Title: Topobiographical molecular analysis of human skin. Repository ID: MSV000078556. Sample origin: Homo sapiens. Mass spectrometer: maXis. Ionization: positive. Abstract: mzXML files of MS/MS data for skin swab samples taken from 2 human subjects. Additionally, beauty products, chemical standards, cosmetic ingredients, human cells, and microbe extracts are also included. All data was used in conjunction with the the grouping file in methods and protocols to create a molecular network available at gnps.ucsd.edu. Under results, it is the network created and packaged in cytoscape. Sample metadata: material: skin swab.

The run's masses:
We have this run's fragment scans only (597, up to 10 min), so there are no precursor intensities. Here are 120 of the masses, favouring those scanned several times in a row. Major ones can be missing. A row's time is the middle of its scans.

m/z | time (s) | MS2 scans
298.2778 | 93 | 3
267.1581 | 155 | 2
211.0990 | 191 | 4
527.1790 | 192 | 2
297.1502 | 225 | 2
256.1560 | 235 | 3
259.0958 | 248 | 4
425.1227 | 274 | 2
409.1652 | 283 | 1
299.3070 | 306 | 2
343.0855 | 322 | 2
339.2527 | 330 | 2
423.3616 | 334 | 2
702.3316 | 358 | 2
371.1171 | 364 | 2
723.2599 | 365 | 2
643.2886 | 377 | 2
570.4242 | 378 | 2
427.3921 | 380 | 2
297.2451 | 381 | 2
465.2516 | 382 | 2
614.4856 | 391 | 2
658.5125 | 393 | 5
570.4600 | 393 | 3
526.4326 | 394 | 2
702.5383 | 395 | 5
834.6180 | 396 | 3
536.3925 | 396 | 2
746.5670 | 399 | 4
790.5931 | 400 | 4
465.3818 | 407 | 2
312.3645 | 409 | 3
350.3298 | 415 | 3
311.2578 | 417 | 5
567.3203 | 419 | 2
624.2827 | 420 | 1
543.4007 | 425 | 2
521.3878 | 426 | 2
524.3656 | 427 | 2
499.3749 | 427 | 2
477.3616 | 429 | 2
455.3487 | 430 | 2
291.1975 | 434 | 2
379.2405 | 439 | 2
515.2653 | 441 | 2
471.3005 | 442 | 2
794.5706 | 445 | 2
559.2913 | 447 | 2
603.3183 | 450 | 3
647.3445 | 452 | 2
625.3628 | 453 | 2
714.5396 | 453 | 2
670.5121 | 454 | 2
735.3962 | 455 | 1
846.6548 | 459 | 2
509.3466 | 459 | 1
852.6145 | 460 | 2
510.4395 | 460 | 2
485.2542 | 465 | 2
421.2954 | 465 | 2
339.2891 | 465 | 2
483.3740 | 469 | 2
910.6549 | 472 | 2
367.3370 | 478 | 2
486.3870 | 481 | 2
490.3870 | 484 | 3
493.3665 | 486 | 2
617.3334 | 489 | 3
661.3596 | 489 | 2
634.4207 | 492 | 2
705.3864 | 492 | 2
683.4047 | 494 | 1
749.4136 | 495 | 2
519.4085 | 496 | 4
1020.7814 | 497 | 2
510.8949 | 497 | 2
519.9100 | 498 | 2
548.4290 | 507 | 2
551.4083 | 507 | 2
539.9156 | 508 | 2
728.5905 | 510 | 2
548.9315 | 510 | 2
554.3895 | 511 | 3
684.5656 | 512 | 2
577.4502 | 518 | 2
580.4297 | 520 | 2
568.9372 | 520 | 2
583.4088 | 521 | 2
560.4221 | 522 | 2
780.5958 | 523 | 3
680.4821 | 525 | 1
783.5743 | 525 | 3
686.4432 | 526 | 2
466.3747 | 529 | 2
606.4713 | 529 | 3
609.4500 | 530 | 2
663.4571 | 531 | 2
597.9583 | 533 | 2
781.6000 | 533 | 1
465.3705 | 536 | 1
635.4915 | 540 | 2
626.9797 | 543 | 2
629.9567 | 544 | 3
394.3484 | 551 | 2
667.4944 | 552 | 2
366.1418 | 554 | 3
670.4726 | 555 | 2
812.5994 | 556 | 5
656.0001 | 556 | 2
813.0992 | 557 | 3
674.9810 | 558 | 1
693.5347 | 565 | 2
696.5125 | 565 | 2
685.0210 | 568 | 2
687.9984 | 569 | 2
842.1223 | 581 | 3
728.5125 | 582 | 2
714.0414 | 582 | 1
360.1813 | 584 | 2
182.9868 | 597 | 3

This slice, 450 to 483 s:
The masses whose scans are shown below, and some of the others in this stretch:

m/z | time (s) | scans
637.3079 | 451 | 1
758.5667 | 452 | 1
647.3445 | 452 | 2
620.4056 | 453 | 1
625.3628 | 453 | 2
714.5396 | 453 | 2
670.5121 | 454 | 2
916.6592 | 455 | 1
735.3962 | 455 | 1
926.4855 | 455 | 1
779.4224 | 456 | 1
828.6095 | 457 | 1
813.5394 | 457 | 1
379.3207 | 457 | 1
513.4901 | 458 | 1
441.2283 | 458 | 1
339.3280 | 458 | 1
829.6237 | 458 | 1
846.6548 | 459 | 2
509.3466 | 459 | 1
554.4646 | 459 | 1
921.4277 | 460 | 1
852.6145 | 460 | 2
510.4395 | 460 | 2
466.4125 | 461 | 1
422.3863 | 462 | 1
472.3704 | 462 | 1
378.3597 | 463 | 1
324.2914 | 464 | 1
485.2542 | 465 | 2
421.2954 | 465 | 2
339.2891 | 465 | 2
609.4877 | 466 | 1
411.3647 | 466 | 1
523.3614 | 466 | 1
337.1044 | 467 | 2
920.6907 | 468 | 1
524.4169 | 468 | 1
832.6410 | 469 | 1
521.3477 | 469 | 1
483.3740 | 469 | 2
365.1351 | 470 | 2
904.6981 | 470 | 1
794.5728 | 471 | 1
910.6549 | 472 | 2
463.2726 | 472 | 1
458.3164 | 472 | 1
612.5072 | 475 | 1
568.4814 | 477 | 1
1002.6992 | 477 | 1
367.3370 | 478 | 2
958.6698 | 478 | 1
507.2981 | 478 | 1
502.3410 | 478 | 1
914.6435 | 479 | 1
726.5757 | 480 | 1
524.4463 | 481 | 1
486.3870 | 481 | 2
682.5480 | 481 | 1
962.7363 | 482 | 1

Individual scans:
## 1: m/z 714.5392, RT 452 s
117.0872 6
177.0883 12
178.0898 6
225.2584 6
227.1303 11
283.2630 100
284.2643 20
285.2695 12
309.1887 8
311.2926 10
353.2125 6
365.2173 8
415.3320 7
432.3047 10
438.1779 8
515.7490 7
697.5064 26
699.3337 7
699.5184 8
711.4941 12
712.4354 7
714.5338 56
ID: Tentatively CCCCCCCCCCCCCCCC(=O)OCCOCCOCCOCCOCCOCCOCCOCCOCCOCCO or a related isomer (C36H72O12, [M+NH4]+). A better scan would help confirm this.
Annotated peaks:
714.5338 C36H76NO12+ precursor
697.5064 C36H73O12+
365.2173 C17H33O8+
311.2926 C20H39O2+
309.1887 C14H29O7+
283.2630 C18H35O2+
225.2584 C16H33+
177.0883 C11H13O2+

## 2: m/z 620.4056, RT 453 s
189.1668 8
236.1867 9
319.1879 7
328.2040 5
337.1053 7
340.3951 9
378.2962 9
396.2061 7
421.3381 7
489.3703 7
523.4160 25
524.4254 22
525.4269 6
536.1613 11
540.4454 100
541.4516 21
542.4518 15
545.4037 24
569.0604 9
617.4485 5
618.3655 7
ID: Tentative composition C28H62NO11S+. This ion alone may not settle the call.

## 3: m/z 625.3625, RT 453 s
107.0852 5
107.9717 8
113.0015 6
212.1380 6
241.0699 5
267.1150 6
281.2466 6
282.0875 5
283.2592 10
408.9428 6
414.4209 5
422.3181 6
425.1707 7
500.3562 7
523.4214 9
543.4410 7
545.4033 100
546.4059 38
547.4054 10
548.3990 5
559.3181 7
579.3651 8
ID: Likely formula C28H58O11S ([M+Na]+, ion C28H58NaO11S+). A better scan would help confirm this.
Annotated peaks:
579.3651 C27H56NaO11+
545.4033 C28H58NaO8+
283.2592 C18H35O2+
113.0015 C3H6NaOS+
107.0852 C8H11+
Chance of each structure for C28H58O11S [M+Na]+:
CCCCCCCCCCCCCCOCCOCCOCCOCCOCCOCCOCCOS(=O)(=O)O: 36%
not listed: 64%

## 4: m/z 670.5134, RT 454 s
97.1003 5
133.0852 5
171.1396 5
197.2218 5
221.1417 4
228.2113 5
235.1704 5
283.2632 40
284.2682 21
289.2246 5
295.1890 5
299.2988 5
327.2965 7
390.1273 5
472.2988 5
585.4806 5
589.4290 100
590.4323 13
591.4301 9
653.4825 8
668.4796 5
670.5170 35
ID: Tentatively CCCCCCCCCCCCCCCC(=O)OCCOCCOCCOCCOCCOCCOCCOCCOCCO or a related isomer (C34H68O11, [M+NH4]+). A better scan would help confirm this.
Annotated peaks:
653.4825 C34H69O11+
589.4290 C32H61O9+
295.1890 C17H27O4+
283.2632 C18H35O2+
235.1704 C15H23O2+
133.0852 C6H13O3+
97.1003 C7H13+

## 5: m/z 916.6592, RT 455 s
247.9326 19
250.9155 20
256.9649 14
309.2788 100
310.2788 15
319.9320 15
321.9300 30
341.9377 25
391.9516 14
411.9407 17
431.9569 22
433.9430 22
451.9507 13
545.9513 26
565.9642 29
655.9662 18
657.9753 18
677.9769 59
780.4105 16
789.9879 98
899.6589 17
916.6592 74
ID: Tentative composition C50H95NO11P+. This ion alone may not settle the call. Some main peaks are unassigned, so the spectrum may be mixed.

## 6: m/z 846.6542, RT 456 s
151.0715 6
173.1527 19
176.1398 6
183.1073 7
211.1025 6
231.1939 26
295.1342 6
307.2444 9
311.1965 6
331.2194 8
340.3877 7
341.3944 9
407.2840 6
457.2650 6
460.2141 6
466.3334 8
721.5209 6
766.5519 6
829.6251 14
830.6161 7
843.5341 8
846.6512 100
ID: Tentative composition C43H92NO14+. A better scan would help confirm this.

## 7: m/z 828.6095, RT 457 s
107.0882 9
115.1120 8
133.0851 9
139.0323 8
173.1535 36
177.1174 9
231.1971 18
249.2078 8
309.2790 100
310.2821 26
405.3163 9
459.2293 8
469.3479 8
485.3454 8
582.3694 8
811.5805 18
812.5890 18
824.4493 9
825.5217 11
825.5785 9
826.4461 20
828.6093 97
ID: Likely formula C42H82O14 ([M+NH4]+, ion C42H86NO14+). A better scan would help confirm this.
Annotated peaks:
828.6093 C42H86NO14+ precursor
811.5805 C42H83O14+
309.2790 C20H37O2+
173.1535 C10H21O2+
133.0851 C6H13O3+
115.1120 C7H15O+
Chance of each structure for C42H82O14 [M+NH4]+:
CCCCCCCCC=CCCCCCCCC(=O)OCCOCCOCCOCCOCCOCCOCCOCCOCCOCCOCCOCCO: 41%
CCCCCCCCC=CCCCCCCCC(=O)C(O)COCCOCCOCCOCCOCCOCCOCCOCCOCCOCCOCCO: 3%
not listed: 56%

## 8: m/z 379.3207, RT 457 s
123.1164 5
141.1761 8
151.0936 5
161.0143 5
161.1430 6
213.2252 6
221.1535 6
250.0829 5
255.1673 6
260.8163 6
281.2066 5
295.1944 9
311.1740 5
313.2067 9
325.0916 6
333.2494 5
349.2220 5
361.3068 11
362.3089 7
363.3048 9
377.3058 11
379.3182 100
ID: Tentative composition C22H44NaO3+. This ion alone may not settle the call.

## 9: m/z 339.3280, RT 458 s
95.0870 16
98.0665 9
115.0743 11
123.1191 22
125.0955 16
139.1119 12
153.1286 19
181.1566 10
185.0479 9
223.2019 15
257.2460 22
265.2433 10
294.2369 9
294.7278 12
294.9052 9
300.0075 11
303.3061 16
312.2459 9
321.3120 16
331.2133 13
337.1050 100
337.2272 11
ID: Tentative composition C22H43O2+. A better scan would help confirm this.

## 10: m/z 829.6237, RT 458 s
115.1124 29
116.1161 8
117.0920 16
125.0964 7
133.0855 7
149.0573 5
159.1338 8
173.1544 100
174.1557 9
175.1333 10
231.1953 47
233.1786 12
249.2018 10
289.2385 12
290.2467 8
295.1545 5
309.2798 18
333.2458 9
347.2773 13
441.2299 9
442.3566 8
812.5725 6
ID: Likely formula C43H88O14 ([M+H]+, ion C43H89O14+). Likely class: Organooxygen compounds. A better scan would help confirm this.
Annotated peaks:
347.2773 C19H39O5+
309.2798 C20H37O2+
295.1545 C16H23O5+
289.2385 C16H33O4+
249.2018 C13H29O4+
231.1953 C13H27O3+
175.1333 C9H19O3+
173.1544 C10H21O2+
149.0573 C9H9O2+
133.0855 C6H13O3+
125.0964 C8H13O+
117.0920 C6H13O2+
115.1124 C7H15O+
Chance of each structure for C43H88O14 [M+H]+:
CCCCOC(C)COC(C)COC(C)COC(C)COC(C)COC(C)COC(C)COC(C)COC(C)COC(C)COC(C)COC(C)COC(C)CO: 15%
CCCCOCC(C)OCC(C)OCC(C)OCC(C)OCC(C)OCC(C)OCC(C)OCC(C)OCC(C)OCC(C)OCC(C)OCC(C)OCC(C)O (in silico): 6%
CCCCOCCCOCCCOCCCOCCCOCCCOCCCOCCCOCCCOCCCOCCCOCCCOCCCOCCCO: 4%
not listed: 75%

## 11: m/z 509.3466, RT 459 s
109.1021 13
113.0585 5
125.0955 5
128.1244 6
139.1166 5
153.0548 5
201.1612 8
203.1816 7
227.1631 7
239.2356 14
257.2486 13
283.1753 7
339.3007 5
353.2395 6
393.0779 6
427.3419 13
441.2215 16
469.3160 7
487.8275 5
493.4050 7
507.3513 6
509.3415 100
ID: Tentative composition C27H50NaO7+. This ion alone may not settle the call.

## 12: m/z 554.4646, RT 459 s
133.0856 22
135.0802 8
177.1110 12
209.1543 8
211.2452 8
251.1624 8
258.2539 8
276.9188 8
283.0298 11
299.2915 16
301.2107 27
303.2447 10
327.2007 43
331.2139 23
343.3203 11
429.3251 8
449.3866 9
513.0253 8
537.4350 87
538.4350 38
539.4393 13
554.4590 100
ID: Tentatively CCCCCCCCCCCCCCCOCCOCCOCCOCCOCCOCCOCCO or a related isomer (C29H60O8, [M+NH4]+). Likely class: Organooxygen compounds. A better scan would help confirm this.
Annotated peaks:
554.4590 C29H64NO8+ precursor
537.4350 C29H61O8+
327.2007 C14H31O8+
299.2915 C19H39O2+
251.1624 C15H23O3+
209.1543 C13H21O2+
135.0802 C9H11O+

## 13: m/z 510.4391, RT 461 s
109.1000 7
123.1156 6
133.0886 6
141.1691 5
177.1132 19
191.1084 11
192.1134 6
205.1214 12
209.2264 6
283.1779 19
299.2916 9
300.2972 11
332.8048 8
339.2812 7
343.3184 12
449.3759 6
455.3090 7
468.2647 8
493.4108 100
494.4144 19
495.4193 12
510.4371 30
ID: Tentatively CCCCCCCCCCCCCCCOCCOCCOCCOCCOCCOCCO or a related isomer (C27H56O7, [M+NH4]+). A better scan would help confirm this.
Annotated peaks:
510.4371 C27H60NO7+ precursor
493.4108 C27H57O7+
449.3759 C25H53O6+
209.2264 C15H29+
205.1214 C13H17O2+
123.1156 C9H15+
109.1000 C8H13+

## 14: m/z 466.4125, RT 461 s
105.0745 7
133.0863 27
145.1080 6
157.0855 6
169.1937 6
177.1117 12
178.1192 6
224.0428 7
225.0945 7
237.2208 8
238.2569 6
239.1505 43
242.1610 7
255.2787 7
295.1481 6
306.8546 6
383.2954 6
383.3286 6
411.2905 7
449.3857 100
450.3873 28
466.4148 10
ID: Likely formula C25H52O6 ([M+NH4]+, ion C25H56NO6+).
Annotated peaks:
449.3857 C25H53O6+
237.2208 C16H29O+
169.1937 C12H25+
157.0855 C8H13O3+
Chance of each structure for C25H52O6 [M+NH4]+:
CCCCCCCCCCCCCCCOCCOCCOCCOCCOCCO: 45%
CC(C)CCCC(C)CCCC(C)CCOCCOCCOCCOCCOCCO: 7%
not listed: 48%

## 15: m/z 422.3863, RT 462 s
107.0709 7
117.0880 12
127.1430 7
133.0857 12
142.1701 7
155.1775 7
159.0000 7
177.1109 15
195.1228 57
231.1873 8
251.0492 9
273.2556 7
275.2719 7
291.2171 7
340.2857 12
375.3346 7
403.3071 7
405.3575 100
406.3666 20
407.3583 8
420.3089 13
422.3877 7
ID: Tentative composition C23H52NO5+. A better scan would help confirm this.
Annotated peaks:
405.3575 C23H49O5+
275.2719 C20H35+
195.1228 C8H19O5+
155.1775 C11H23+
107.0709 C4H11O3+
Chance of each structure for C23H48O5 [M+NH4]+:
2-[2-[2-(2-pentadecoxyethoxy)ethoxy]ethoxy]ethanol, CCCCCCCCCCCCCCCOCCOCCOCCOCCO: 24%
not listed: 76%

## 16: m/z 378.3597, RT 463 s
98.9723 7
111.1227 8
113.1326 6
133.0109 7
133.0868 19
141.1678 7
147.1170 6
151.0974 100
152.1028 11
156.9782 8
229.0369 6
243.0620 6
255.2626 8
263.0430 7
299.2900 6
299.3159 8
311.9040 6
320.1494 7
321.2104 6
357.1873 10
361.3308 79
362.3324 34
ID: Tentatively 2-[2-(2-pentadecoxyethoxy)ethoxy]ethanol, CCCCCCCCCCCCCCCOCCOCCOCCO or a related isomer (C21H44O4, [M+NH4]+). A better scan would help confirm this.
Annotated peaks:
361.3308 C21H45O4+
299.2900 C19H39O2+
151.0974 C6H15O4+
147.1170 C11H15+
113.1326 C8H17+

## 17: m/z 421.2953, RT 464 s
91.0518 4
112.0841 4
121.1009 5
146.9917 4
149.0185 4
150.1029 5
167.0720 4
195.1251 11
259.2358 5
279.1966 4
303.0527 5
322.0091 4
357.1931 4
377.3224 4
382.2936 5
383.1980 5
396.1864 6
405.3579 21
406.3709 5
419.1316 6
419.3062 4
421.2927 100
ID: Tentative composition C23H42NaO5+. This ion alone may not settle the call.

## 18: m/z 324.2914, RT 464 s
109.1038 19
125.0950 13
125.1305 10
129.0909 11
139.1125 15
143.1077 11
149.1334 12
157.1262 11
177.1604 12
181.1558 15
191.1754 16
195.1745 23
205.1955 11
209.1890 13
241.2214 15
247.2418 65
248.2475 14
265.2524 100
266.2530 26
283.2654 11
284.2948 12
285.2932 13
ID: Tentative composition C20H38NO2+.
Annotated peaks:
265.2524 C18H33O+
247.2418 C18H31+
209.1890 C14H25O+
205.1955 C15H25+
195.1745 C13H23O+
181.1558 C12H21O+
149.1334 C11H17+
143.1077 C8H15O2+
139.1125 C9H15O+
129.0909 C7H13O2+
125.1305 C9H17+
125.0950 C8H13O+

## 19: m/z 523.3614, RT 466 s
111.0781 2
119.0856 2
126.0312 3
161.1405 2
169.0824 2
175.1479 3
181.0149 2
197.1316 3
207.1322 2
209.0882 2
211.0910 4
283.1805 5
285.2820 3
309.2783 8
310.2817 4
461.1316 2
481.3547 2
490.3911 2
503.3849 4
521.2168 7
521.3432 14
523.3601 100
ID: Composition C28H52NaO7+; not identified further. This ion alone may not settle the call.

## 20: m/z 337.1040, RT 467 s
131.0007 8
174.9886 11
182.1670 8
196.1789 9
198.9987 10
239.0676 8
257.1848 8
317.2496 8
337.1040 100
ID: Composition C18H18NaO5+; not identified further. This ion alone may not settle the call.

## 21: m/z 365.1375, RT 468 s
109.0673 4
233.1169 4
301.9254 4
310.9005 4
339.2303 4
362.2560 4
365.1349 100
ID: Tentative composition C20H22NaO5+. This ion alone may not settle the call.

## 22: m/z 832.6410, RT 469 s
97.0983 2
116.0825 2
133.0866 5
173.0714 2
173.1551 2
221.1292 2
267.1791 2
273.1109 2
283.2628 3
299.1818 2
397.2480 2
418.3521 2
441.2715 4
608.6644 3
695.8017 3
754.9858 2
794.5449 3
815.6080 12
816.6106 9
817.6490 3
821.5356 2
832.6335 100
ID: Tentative composition C42H90NO14+. Likely class: Organooxygen compounds. A better scan would help confirm this.
Annotated peaks:
832.6335 C42H90NO14+ precursor
815.6080 C42H87O14+
418.3521 C23H48NO5+
397.2480 C29H33O+
299.1818 C16H27O5+
283.2628 C18H35O2+
273.1109 C16H17O4+
267.1791 C12H27O6+
221.1292 C17H17+
133.0866 C6H13O3+

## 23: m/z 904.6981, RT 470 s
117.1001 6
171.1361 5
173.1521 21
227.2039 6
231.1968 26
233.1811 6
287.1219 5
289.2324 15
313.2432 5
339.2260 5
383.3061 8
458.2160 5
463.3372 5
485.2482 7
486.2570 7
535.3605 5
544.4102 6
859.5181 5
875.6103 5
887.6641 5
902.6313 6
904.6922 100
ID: Tentative composition C46H98NO15+. This ion alone may not settle the call.

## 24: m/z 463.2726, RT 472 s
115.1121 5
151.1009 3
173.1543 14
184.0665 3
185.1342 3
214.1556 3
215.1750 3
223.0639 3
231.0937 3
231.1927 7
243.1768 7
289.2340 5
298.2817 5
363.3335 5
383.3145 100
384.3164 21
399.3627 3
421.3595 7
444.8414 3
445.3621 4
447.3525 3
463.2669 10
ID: Tentatively 2-[2-(2-pentadecoxyethoxy)ethoxy]ethyl hydrogen sulfate, CCCCCCCCCCCCCCCOCCOCCOCCOS(=O)(=O)O or a related isomer (C21H44O7S, [M+Na]+). A better scan would help confirm this.
Annotated peaks:
463.2669 C21H44NaO7S+ precursor
383.3145 C21H44NaO4+
289.2340 C16H33O4+
243.1768 C14H27OS+
231.1927 C13H27O3+
173.1543 C10H21O2+
115.1121 C7H15O+

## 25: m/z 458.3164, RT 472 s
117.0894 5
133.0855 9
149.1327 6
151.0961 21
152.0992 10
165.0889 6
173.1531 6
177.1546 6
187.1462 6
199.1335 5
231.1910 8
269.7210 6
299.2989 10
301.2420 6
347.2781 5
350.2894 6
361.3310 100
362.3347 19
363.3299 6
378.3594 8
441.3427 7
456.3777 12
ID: Elutes with scan 24, and together they fit one molecule, C21H44O7S, as [M+Na]+ there and [M+NH4]+ here. Tentatively 2-[2-(2-pentadecoxyethoxy)ethoxy]ethyl hydrogen sulfate, CCCCCCCCCCCCCCCOCCOCCOCCOS(=O)(=O)O or a related isomer (C21H44O7S, [M+NH4]+). A better scan would help confirm this.
Annotated peaks:
361.3310 C21H45O4+
350.2894 C18H40NO5+
347.2781 C19H39O5+
199.1335 C11H19O3+
187.1462 C14H19+
173.1531 C10H21O2+
165.0889 C10H13O2+
151.0961 C6H15O4+
149.1327 C11H17+
133.0855 C6H13O3+
117.0894 C6H13O2+

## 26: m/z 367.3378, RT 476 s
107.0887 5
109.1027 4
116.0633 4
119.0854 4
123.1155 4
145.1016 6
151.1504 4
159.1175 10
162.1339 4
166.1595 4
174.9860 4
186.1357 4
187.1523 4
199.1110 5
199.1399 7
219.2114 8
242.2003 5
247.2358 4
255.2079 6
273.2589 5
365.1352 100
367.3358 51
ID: Tentative composition C27H43+. A better scan would help confirm this.

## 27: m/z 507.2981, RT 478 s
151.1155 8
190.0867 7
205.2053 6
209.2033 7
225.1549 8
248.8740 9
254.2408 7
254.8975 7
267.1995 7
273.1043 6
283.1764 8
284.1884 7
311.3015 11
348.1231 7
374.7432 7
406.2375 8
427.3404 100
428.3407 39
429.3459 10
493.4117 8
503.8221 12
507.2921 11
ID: Tentatively CCCCCCCCCCCCCCCOCCOCCOCCOCCOS(=O)(=O)O or a related isomer (C23H48O8S, [M+Na]+). A better scan would help confirm this.
Annotated peaks:
507.2921 C23H48NaO8S+ precursor
427.3404 C23H48NaO5+
283.1764 C12H27O7+

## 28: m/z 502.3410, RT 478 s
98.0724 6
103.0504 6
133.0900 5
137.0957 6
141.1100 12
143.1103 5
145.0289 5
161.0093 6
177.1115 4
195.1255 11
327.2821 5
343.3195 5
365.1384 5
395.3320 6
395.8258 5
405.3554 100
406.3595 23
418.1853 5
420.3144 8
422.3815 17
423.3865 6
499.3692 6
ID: Appears at about the same time as scan 27, and the two masses fit one molecule, C23H48O8S, as [M+Na]+ there and [M+NH4]+ here. Tentatively CCCCCCCCCCCCCCCOCCOCCOCCOCCOS(=O)(=O)O or a related isomer (C23H48O8S, [M+NH4]+).
Annotated peaks:
420.3144 C22H46NO4S+
405.3554 C23H49O5+
343.3195 C21H43O3+
177.1115 C8H17O4+
145.0289 C9H5O2+
137.0957 C9H13O+

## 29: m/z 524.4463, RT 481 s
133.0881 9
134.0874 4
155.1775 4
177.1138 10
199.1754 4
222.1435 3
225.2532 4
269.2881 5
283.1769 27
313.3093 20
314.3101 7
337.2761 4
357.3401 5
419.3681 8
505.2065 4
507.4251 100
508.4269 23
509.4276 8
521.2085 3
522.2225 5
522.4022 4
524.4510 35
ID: Tentative composition C28H62NO7+. A better scan would help confirm this.
Annotated peaks:
524.4510 C28H62NO7+ precursor
507.4251 C28H59O7+
419.3681 C24H51O5+
155.1775 C11H23+
Chance of each structure for C28H58O7 [M+NH4]+:
CCCCCCCCCCCCCCCCOCCOCCOCCOCCOCCOCCO: 33%
not listed: 67%

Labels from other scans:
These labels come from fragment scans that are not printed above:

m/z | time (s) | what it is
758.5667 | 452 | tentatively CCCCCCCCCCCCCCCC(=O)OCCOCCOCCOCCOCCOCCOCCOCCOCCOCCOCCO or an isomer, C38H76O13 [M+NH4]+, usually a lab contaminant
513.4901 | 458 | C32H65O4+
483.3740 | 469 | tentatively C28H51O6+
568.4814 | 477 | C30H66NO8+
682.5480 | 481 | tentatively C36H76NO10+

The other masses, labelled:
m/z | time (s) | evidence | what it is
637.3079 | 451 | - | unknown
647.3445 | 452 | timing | probably [M+2Na-H]+ of the molecule that gives 625.3628 (C28H58O11S)
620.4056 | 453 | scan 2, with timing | probably [M+NH4]+ of the molecule that gives 625.3628 (C28H58O11S)
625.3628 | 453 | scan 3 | probably C28H58O11S [M+Na]+
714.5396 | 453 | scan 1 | tentatively CCCCCCCCCCCCCCCC(=O)OCCOCCOCCOCCOCCOCCOCCOCCOCCOCCO or an isomer, C36H72O12 [M+NH4]+, usually a lab contaminant
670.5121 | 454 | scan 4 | tentatively CCCCCCCCCCCCCCCC(=O)OCCOCCOCCOCCOCCOCCOCCOCCOCCO or an isomer, C34H68O11 [M+NH4]+, usually a lab contaminant
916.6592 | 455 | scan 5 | tentatively C50H95NO11P+ (the spectrum may be mixed)
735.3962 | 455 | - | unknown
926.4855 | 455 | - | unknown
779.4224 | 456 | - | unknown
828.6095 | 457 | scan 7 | probably C42H82O14 [M+NH4]+
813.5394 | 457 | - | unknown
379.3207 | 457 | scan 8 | tentatively C22H44NaO3+
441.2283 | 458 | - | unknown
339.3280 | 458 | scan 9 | tentatively C22H43O2+
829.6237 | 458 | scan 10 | probably C43H88O14 [M+H]+
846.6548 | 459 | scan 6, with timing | probably [M+NH4]+ of the molecule that gives 829.6237 (C43H88O14)
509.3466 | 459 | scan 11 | tentatively C27H50NaO7+
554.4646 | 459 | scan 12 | tentatively CCCCCCCCCCCCCCCOCCOCCOCCOCCOCCOCCOCCO or an isomer, C29H60O8 [M+NH4]+, usually a lab contaminant
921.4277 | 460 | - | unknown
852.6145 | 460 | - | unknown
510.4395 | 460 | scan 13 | tentatively CCCCCCCCCCCCCCCOCCOCCOCCOCCOCCOCCO or an isomer, C27H56O7 [M+NH4]+, usually a lab contaminant
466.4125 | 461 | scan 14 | probably C25H52O6 [M+NH4]+, in a PEG-type series, so probably a contaminant
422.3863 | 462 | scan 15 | tentatively C23H52NO5+, in a PEG-type series, so probably a contaminant
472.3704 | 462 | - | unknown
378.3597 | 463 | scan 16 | tentatively 2-[2-(2-pentadecoxyethoxy)ethoxy]ethanol or an isomer, C21H44O4 [M+NH4]+, usually a lab contaminant
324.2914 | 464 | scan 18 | tentatively C20H38NO2+
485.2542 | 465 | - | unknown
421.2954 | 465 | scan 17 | tentatively C23H42NaO5+
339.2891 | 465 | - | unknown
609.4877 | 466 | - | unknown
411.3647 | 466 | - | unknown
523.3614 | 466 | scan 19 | probably C28H52NaO7+
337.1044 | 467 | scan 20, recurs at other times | probably C18H18NaO5+ (perhaps background, or a peak's tail)
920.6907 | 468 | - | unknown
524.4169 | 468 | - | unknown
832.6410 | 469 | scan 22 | tentatively C42H90NO14+
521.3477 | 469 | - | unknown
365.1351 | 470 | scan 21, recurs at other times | tentatively C20H22NaO5+ (perhaps background, or a peak's tail)
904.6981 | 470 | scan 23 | tentatively C46H98NO15+
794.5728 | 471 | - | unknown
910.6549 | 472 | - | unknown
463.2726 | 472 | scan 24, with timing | probably [M+Na]+ of the molecule that gives 458.3164 (C21H44O7S), usually a lab contaminant
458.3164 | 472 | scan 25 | tentatively 2-[2-(2-pentadecoxyethoxy)ethoxy]ethyl hydrogen sulfate or an isomer, C21H44O7S [M+NH4]+, usually a lab contaminant
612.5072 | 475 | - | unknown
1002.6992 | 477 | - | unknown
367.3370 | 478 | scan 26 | tentatively C27H43+
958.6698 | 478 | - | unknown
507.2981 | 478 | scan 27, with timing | probably [M+Na]+ of the molecule that gives 502.3410 (tentatively CCCCCCCCCCCCCCCOCCOCCOCCOCCOS(=O)(=O)O or an isomer), usually a lab contaminant
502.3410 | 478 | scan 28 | tentatively CCCCCCCCCCCCCCCOCCOCCOCCOCCOS(=O)(=O)O or an isomer, C23H48O8S [M+NH4]+, usually a lab contaminant
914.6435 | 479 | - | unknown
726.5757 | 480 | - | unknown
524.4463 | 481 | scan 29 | tentatively C28H62NO7+
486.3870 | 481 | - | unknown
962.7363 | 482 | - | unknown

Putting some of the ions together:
- At 453 s, 3 masses probably come from one molecule, C28H58O11S: 625.3628 [M+Na]+, 620.4056 [M+NH4]+ and 647.3445 [M+2Na-H]+.
- At 458 s, 2 masses probably come from one molecule, C43H88O14: 829.6237 [M+H]+ and 846.6548 [M+NH4]+.
- At 472 s, 2 masses probably come from one molecule, tentatively 2-[2-(2-pentadecoxyethoxy)ethoxy]ethyl hydrogen sulfate or an isomer (C21H44O7S), usually a lab contaminant: 458.3164 [M+NH4]+ and 463.2726 [M+Na]+.
- At 478 s, 2 masses probably come from one molecule, tentatively CCCCCCCCCCCCCCCOCCOCCOCCOCCOS(=O)(=O)O or an isomer (C23H48O8S), usually a lab contaminant: 502.3410 [M+NH4]+ and 507.2981 [M+Na]+.